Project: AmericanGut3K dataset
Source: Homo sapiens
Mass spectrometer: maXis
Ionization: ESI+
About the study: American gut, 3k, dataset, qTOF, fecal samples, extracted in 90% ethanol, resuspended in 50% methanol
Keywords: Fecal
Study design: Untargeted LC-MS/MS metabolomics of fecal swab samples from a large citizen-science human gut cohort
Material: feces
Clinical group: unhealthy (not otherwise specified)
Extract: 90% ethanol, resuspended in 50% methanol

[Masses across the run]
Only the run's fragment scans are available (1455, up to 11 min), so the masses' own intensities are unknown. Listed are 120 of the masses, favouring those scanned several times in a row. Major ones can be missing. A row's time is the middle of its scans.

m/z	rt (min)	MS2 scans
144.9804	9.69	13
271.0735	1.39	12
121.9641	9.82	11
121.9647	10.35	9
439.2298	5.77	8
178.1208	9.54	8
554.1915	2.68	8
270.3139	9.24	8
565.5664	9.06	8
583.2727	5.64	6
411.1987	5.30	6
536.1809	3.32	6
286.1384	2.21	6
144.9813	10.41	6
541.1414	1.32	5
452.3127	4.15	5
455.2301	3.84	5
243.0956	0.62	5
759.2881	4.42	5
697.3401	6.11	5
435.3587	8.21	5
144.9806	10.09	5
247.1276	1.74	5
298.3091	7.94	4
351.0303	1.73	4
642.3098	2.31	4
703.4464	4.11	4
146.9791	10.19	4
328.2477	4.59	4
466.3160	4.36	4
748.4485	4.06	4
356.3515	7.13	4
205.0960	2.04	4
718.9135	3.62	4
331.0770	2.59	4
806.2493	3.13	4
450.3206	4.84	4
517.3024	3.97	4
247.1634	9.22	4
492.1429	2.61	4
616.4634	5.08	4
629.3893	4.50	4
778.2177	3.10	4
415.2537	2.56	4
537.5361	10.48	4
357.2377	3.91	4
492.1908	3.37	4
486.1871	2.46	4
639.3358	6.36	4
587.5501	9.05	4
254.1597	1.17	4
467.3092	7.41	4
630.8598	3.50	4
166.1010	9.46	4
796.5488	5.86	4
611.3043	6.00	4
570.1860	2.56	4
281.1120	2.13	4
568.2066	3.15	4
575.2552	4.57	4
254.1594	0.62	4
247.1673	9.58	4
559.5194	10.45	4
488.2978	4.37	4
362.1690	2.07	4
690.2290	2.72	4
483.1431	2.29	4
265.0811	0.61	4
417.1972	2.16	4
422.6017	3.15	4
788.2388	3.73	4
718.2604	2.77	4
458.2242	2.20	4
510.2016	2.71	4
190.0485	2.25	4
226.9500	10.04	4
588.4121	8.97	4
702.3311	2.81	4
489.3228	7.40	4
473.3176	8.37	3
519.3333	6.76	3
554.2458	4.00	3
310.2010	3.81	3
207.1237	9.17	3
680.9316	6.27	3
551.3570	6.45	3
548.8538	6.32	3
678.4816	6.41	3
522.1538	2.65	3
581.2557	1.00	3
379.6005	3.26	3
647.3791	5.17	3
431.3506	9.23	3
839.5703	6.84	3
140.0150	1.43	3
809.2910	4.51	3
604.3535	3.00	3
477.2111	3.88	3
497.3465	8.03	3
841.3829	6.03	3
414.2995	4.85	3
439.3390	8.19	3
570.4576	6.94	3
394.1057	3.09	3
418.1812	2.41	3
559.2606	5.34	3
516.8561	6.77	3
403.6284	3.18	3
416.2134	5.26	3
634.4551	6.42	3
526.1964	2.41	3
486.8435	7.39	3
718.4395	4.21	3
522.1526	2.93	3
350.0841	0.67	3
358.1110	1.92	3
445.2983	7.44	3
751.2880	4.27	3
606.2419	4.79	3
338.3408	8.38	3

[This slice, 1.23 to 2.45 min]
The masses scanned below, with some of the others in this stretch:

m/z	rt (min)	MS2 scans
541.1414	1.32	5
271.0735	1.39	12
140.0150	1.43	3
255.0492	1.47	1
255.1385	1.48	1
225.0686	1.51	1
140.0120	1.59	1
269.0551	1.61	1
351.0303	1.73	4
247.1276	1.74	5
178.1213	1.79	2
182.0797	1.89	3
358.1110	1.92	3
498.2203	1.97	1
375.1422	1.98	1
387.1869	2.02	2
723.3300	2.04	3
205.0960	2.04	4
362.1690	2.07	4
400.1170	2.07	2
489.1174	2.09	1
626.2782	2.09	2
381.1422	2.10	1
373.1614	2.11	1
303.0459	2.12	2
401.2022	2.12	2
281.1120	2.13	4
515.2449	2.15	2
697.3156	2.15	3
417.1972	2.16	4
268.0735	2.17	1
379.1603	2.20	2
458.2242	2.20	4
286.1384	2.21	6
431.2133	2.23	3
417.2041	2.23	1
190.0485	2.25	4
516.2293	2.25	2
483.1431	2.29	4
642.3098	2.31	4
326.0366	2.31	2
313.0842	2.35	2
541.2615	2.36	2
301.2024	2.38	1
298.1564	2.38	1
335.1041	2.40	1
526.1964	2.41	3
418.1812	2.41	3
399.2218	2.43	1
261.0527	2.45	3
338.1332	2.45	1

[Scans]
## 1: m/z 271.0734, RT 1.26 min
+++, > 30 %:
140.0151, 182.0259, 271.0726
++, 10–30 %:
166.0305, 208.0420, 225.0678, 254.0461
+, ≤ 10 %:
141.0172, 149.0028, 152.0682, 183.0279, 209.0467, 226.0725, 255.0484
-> Ion formula C11H15N2O4S+; adduct and structure open. (p = 1.00).
Peaks:
- m/z 182.0259 C8H8NO2S+
- m/z 208.0420 C10H10NO2S+
- m/z 225.0678 C10H13N2O2S+
- m/z 254.0461 C11H12NO4S+
- m/z 271.0726 C11H15N2O4S+ (precursor)

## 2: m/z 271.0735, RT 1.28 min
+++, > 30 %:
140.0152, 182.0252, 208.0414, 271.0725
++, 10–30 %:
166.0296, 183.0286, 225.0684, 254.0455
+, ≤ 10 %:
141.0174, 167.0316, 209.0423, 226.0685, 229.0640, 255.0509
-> [M+H]+ of C11H14N2O4S, probably 3-(Cystein-S-yl)paracetamol, CC(=O)Nc1ccc(O)c(SCC(N)C(=O)O)c1. (p = 0.76).
Chance of each structure for C11H14N2O4S [M+H]+:
- 3-(Cystein-S-yl)paracetamol, CC(=O)Nc1ccc(O)c(SCC(N)C(=O)O)c1, p=0.76
- none of these, p=0.24
Peaks:
- m/z 140.0152 C6H6NOS+
- m/z 208.0414 C10H10NO2S+
- m/z 225.0684 C10H13N2O2S+
- m/z 229.0640 C9H13N2O3S+
- m/z 271.0725 C11H15N2O4S+ (precursor)

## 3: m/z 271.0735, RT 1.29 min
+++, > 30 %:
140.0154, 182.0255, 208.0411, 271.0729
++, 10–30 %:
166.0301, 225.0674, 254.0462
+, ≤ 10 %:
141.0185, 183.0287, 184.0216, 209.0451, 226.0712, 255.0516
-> [M+H]+ of C11H14N2O4S, probably 3-(Cystein-S-yl)paracetamol, CC(=O)Nc1ccc(O)c(SCC(N)C(=O)O)c1. (p = 0.76). Class: Carboxylic acids and derivatives.
Chance of each structure for C11H14N2O4S [M+H]+:
- 3-(Cystein-S-yl)paracetamol, CC(=O)Nc1ccc(O)c(SCC(N)C(=O)O)c1, p=0.76
- none of these, p=0.24
Peaks:
- m/z 140.0154 C6H6NOS+
- m/z 182.0255 C8H8NO2S+ (*Sc1cc(NC(C)=O)ccc1O)
- m/z 208.0411 C10H10NO2S+
- m/z 225.0674 C10H13N2O2S+
- m/z 254.0462 C11H12NO4S+
- m/z 271.0729 C11H15N2O4S+ (precursor)

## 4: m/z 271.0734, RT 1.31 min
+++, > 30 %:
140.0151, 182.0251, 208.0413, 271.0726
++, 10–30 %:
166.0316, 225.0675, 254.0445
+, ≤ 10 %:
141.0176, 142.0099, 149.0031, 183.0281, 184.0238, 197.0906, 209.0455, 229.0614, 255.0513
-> [M+H]+ of C11H14N2O4S, probably 3-(Cystein-S-yl)paracetamol, CC(=O)Nc1ccc(O)c(SCC(N)C(=O)O)c1. (p = 0.76). Class: Carboxylic acids and derivatives.
Chance of each structure for C11H14N2O4S [M+H]+:
- 3-(Cystein-S-yl)paracetamol, CC(=O)Nc1ccc(O)c(SCC(N)C(=O)O)c1, p=0.76
- none of these, p=0.24
Peaks:
- m/z 140.0151 C6H6NOS+
- m/z 166.0316 C8H8NOS+
- m/z 208.0413 C10H10NO2S+
- m/z 225.0675 C10H13N2O2S+
- m/z 271.0726 C11H15N2O4S+ (precursor)

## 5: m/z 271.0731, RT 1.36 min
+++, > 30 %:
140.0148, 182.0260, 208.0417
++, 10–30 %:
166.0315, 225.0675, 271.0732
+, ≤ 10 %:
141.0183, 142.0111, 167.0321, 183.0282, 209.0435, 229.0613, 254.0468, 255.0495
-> Ion formula C11H15N2O4S+; adduct and structure open. (p = 1.00).
Peaks:
- m/z 166.0315 C8H8NOS+
- m/z 182.0260 C8H8NO2S+
- m/z 208.0417 C10H10NO2S+
- m/z 225.0675 C10H13N2O2S+
- m/z 254.0468 C11H12NO4S+
- m/z 271.0732 C11H15N2O4S+ (precursor)

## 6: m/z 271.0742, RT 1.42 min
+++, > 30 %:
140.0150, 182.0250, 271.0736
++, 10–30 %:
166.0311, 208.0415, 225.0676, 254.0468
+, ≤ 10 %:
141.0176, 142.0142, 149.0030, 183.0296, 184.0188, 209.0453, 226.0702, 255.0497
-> Ion formula probably C11H15N2O4S+. The call may need more than this one scan.

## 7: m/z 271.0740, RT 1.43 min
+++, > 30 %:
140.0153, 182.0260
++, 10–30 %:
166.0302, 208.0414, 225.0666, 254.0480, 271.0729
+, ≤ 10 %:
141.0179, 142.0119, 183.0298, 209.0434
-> [M+H]+ of C11H14N2O4S, probably 3-(Cystein-S-yl)paracetamol, CC(=O)Nc1ccc(O)c(SCC(N)C(=O)O)c1. (p = 0.76). Class: Carboxylic acids and derivatives.
Chance of each structure for C11H14N2O4S [M+H]+:
- 3-(Cystein-S-yl)paracetamol, CC(=O)Nc1ccc(O)c(SCC(N)C(=O)O)c1, p=0.76
- none of these, p=0.24
Peaks:
- m/z 140.0153 C6H6NOS+
- m/z 182.0260 C8H8NO2S+ (*Sc1cc(NC(C)=O)ccc1O)
- m/z 208.0414 C10H10NO2S+
- m/z 254.0480 C11H12NO4S+
- m/z 271.0729 C11H15N2O4S+ (precursor)

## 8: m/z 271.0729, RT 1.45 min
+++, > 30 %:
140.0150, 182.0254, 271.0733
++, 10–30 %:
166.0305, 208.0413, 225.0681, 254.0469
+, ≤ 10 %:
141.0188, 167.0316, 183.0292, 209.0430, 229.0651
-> Ion formula C11H15N2O4S+; adduct and structure open.

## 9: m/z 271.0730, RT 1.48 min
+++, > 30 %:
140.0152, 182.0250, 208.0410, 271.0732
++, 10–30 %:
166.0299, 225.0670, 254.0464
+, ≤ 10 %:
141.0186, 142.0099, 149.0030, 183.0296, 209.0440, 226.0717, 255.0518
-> [M+H]+ of C11H14N2O4S, probably 3-(Cystein-S-yl)paracetamol, CC(=O)Nc1ccc(O)c(SCC(N)C(=O)O)c1. (p = 0.76).
Chance of each structure for C11H14N2O4S [M+H]+:
- 3-(Cystein-S-yl)paracetamol, CC(=O)Nc1ccc(O)c(SCC(N)C(=O)O)c1, p=0.76
- none of these, p=0.24
Peaks:
- m/z 140.0152 C6H6NOS+
- m/z 208.0410 C10H10NO2S+
- m/z 254.0464 C11H12NO4S+
- m/z 271.0732 C11H15N2O4S+ (precursor)

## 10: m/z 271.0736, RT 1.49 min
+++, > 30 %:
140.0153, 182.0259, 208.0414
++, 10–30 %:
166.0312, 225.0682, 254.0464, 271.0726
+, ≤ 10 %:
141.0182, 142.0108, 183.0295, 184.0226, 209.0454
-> [M+H]+ of C11H14N2O4S, probably 3-(Cystein-S-yl)paracetamol, CC(=O)Nc1ccc(O)c(SCC(N)C(=O)O)c1. (p = 0.76). Class: Carboxylic acids and derivatives.
Chance of each structure for C11H14N2O4S [M+H]+:
- 3-(Cystein-S-yl)paracetamol, CC(=O)Nc1ccc(O)c(SCC(N)C(=O)O)c1, p=0.76
- none of these, p=0.24
Peaks:
- m/z 140.0153 C6H6NOS+
- m/z 166.0312 C8H8NOS+
- m/z 182.0259 C8H8NO2S+ (*Sc1cc(NC(C)=O)ccc1O)
- m/z 208.0414 C10H10NO2S+
- m/z 225.0682 C10H13N2O2S+
- m/z 254.0464 C11H12NO4S+
- m/z 271.0726 C11H15N2O4S+ (precursor)

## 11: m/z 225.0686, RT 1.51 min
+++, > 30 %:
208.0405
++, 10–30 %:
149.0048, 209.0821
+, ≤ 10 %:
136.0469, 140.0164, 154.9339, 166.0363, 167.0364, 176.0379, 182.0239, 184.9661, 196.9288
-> Ion formula probably C10H13N2O2S+. The call may need more than this one scan.

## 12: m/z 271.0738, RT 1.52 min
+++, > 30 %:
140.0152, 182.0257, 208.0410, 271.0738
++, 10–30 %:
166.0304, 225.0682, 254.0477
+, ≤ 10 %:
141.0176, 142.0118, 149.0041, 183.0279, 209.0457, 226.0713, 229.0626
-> [M+H]+ of C11H14N2O4S, probably 3-(Cystein-S-yl)paracetamol, CC(=O)Nc1ccc(O)c(SCC(N)C(=O)O)c1. (p = 0.76). Class: Carboxylic acids and derivatives.
Chance of each structure for C11H14N2O4S [M+H]+:
- 3-(Cystein-S-yl)paracetamol, CC(=O)Nc1ccc(O)c(SCC(N)C(=O)O)c1, p=0.76
- none of these, p=0.24
Peaks:
- m/z 140.0152 C6H6NOS+
- m/z 182.0257 C8H8NO2S+ (*Sc1cc(NC(C)=O)ccc1O)
- m/z 208.0410 C10H10NO2S+
- m/z 225.0682 C10H13N2O2S+
- m/z 254.0477 C11H12NO4S+
- m/z 271.0738 C11H15N2O4S+ (precursor)

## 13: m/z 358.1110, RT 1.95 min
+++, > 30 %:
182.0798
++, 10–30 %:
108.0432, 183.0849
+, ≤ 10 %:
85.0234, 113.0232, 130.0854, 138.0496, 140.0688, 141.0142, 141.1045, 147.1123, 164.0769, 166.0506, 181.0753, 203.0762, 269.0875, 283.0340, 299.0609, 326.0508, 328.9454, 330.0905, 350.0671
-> Mass differences fit C6H8O6 to 182.0798. By mass alone: 113.0232 C5H5O3+. No confident formula. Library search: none.

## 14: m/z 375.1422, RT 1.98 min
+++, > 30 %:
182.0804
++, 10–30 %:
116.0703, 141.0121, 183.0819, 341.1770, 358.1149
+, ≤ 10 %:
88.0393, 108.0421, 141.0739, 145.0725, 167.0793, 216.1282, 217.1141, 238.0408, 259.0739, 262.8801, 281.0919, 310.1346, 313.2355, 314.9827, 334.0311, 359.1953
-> Mass differences fit NH3 to 358.1149. By mass alone: 116.0703 C5H10NO2+, 88.0393 C3H6NO2+. No confident formula. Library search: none.

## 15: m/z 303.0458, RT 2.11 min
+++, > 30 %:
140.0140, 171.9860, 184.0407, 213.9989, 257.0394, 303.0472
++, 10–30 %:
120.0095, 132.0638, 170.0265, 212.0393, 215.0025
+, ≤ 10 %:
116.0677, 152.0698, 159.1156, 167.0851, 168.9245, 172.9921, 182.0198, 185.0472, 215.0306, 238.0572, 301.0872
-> C11H15N2O4S2+; most likely C11H14N2O4S2 as [M+H]+. No structure assigned. (p = 0.94).
Chance of each structure for C11H14N2O4S2 [M+H]+:
- CC(=O)Nc1ccc(O)c(SSCC(N)C(=O)O)c1 (in silico), p=0.19
- CC(=O)Nc1ccc(O)cc1SSCC(N)C(=O)O (in silico), p=0.03
- none of these, p=0.78
Peaks:
- m/z 152.0698 C8H10NO2+
- m/z 170.0265 C7H8NO2S+
- m/z 213.9989 C8H8NO2S2+
- m/z 215.0306 C8H11N2OS2+
- m/z 257.0394 C10H13N2O2S2+
- m/z 303.0472 C11H15N2O4S2+ (precursor)

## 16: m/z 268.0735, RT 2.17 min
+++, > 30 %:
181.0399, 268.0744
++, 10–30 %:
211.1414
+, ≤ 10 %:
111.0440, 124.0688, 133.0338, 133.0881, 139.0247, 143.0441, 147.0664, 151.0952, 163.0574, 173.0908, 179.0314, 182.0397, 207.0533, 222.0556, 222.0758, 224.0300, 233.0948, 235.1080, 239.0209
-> Tentative formulas, best first: C12H15NO4P+ 0.40. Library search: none.

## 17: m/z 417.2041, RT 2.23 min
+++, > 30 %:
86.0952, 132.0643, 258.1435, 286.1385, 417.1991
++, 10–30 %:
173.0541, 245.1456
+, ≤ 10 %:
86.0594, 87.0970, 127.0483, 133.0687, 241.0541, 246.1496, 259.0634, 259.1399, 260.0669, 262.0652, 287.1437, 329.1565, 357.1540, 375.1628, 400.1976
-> Ion formula probably C22H29N2O6+. The call may need more than this one scan.

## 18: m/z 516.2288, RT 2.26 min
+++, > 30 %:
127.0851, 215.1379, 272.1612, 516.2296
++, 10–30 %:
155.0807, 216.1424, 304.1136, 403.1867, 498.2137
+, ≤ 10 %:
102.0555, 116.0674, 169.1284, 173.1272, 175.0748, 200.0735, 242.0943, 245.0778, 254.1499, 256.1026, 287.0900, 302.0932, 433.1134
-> By mass alone: 102.0555 C4H8NO2+. No confident formula. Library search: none.

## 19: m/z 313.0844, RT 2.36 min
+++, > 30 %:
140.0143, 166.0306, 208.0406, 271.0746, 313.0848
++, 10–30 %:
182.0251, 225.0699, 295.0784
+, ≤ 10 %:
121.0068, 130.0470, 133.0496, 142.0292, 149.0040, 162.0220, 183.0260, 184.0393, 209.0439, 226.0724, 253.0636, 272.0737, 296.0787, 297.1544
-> [M+H]+ of C13H16N2O5S, probably Acetaminophen mercapturate, CC(=O)Nc1ccc(O)c(SCC(NC(C)=O)C(=O)O)c1. (p = 0.73). Class: Carboxylic acids and derivatives.
Chance of each structure for C13H16N2O5S [M+H]+:
- Acetaminophen mercapturate, CC(=O)Nc1ccc(O)c(SCC(NC(C)=O)C(=O)O)c1, p=0.73
- none of these, p=0.27
Peaks:
- m/z 133.0496 C5H9O4+
- m/z 184.0393 C11H6NO2+
- m/z 225.0699 C10H13N2O2S+
- m/z 253.0636 C11H13N2O3S+
- m/z 271.0746 C11H15N2O4S+
- m/z 313.0848 C13H17N2O5S+ (precursor)

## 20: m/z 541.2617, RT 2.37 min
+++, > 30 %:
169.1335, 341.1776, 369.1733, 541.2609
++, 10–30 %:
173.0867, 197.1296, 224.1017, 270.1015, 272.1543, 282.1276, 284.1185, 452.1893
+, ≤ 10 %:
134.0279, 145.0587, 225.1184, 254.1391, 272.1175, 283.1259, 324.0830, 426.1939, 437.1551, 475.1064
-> C23H37N6O9+; most likely C23H36N6O9 as [M+H]+. No structure assigned. (p = 0.91). Class: Polypeptides. This scan alone may not settle the call.
Peaks:
- m/z 169.1335 C9H17N2O+
- m/z 224.1017 C10H14N3O3+
- m/z 225.1184 C6H17N4O5+
- m/z 270.1015 C18H12N3+
- m/z 272.1175 C18H14N3+
- m/z 272.1543 C7H22N5O6+
- m/z 324.0830 C13H14N3O7+
- m/z 341.1776 C10H25N6O7+
- m/z 369.1733 C11H25N6O8+
- m/z 437.1551 C20H25N2O9+
- m/z 541.2609 C23H37N6O9+ (precursor)

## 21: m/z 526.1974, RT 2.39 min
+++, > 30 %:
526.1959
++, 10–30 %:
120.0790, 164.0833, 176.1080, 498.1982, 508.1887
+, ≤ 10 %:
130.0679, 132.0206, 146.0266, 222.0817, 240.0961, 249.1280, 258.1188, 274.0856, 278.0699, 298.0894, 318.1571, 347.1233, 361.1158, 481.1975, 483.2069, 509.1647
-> No confident formula. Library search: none.

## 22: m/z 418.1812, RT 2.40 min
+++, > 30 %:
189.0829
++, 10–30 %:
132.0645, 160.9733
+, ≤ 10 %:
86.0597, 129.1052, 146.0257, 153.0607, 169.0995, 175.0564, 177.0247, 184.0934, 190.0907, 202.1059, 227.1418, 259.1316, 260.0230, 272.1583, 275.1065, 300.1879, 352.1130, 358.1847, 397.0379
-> By mass alone: 132.0645 C5H10NO3+, 86.0597 C4H8NO+. No confident formula. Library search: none.

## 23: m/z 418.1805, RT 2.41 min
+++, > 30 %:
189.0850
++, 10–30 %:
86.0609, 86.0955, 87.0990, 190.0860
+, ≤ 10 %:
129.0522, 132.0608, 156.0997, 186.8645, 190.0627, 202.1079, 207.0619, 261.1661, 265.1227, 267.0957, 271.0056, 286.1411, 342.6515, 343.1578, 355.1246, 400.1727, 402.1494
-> By mass alone: 86.0955 C5H12N+, 86.0609 C4H8NO+. Often a marker: 86.0955 (leucine or isoleucine immonium); isomers are possible. No confident formula. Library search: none.

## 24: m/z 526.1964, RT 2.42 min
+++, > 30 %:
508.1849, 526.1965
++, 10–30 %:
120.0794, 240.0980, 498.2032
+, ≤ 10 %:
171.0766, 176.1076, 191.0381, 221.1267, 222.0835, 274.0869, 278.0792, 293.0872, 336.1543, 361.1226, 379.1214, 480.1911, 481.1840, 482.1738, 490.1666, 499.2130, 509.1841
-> Ion formula probably C30H28N3O6+. (p = 0.59).
Peaks:
- m/z 171.0766 C7H11N2O3+
- m/z 176.1076 C11H14NO+
- m/z 221.1267 C12H17N2O2+
- m/z 240.0980 C10H14N3O4+
- m/z 274.0869 C18H12NO2+
- m/z 278.0792 C17H12NO3+
- m/z 293.0872 C14H15NO6+•
- m/z 361.1226 C26H17O2+
- m/z 379.1214 C28H15N2+
- m/z 480.1911 C29H26N3O4+
- m/z 498.2032 C29H28N3O5+
- m/z 508.1849 C30H26N3O5+
- m/z 526.1965 C30H28N3O6+ (precursor)

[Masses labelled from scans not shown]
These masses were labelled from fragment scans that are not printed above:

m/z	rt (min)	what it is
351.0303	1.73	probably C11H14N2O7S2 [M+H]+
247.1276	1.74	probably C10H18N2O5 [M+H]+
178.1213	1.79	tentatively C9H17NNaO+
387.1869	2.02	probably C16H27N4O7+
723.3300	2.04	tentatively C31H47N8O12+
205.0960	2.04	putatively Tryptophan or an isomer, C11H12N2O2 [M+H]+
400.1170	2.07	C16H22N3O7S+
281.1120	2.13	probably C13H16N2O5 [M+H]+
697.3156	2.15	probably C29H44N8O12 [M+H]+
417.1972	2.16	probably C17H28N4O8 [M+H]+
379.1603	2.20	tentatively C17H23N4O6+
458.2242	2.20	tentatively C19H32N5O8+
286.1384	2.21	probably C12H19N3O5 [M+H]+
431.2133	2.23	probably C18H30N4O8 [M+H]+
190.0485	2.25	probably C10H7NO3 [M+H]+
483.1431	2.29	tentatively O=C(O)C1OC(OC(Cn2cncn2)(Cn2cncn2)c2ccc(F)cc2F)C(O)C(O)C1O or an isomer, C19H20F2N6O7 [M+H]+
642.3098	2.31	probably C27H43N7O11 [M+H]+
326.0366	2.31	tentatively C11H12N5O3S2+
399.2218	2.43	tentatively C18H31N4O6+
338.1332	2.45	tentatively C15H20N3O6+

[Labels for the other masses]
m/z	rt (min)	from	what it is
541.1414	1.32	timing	probably [2M+H]+ of the molecule that gives 271.0735 (likely 3-(Cystein-S-yl)paracetamol)
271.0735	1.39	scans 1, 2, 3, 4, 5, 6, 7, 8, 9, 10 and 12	likely 3-(Cystein-S-yl)paracetamol, C11H14N2O4S [M+H]+
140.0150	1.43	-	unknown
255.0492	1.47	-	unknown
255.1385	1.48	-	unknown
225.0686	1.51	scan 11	tentatively C10H13N2O2S+
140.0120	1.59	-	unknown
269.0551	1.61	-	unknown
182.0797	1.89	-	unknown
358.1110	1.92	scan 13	unknown
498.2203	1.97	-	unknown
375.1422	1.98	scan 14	unknown
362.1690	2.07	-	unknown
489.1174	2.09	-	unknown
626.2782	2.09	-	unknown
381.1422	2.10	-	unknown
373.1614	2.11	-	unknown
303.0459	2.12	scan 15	probably C11H14N2O4S2 [M+H]+
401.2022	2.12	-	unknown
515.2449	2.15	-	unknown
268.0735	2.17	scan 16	unknown
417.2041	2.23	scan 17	tentatively C22H29N2O6+
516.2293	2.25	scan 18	unknown
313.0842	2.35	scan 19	likely Acetaminophen mercapturate, C13H16N2O5S [M+H]+
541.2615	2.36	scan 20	probably C23H36N6O9 [M+H]+
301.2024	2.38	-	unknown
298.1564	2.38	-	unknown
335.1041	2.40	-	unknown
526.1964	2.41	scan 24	tentatively C30H28N3O6+
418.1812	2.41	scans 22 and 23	unknown
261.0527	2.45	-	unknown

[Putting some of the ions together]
- At 1.39 min, 2 masses probably come from one molecule, likely 3-(Cystein-S-yl)paracetamol (C11H14N2O4S): 271.0735 [M+H]+ and 541.1414 [2M+H]+.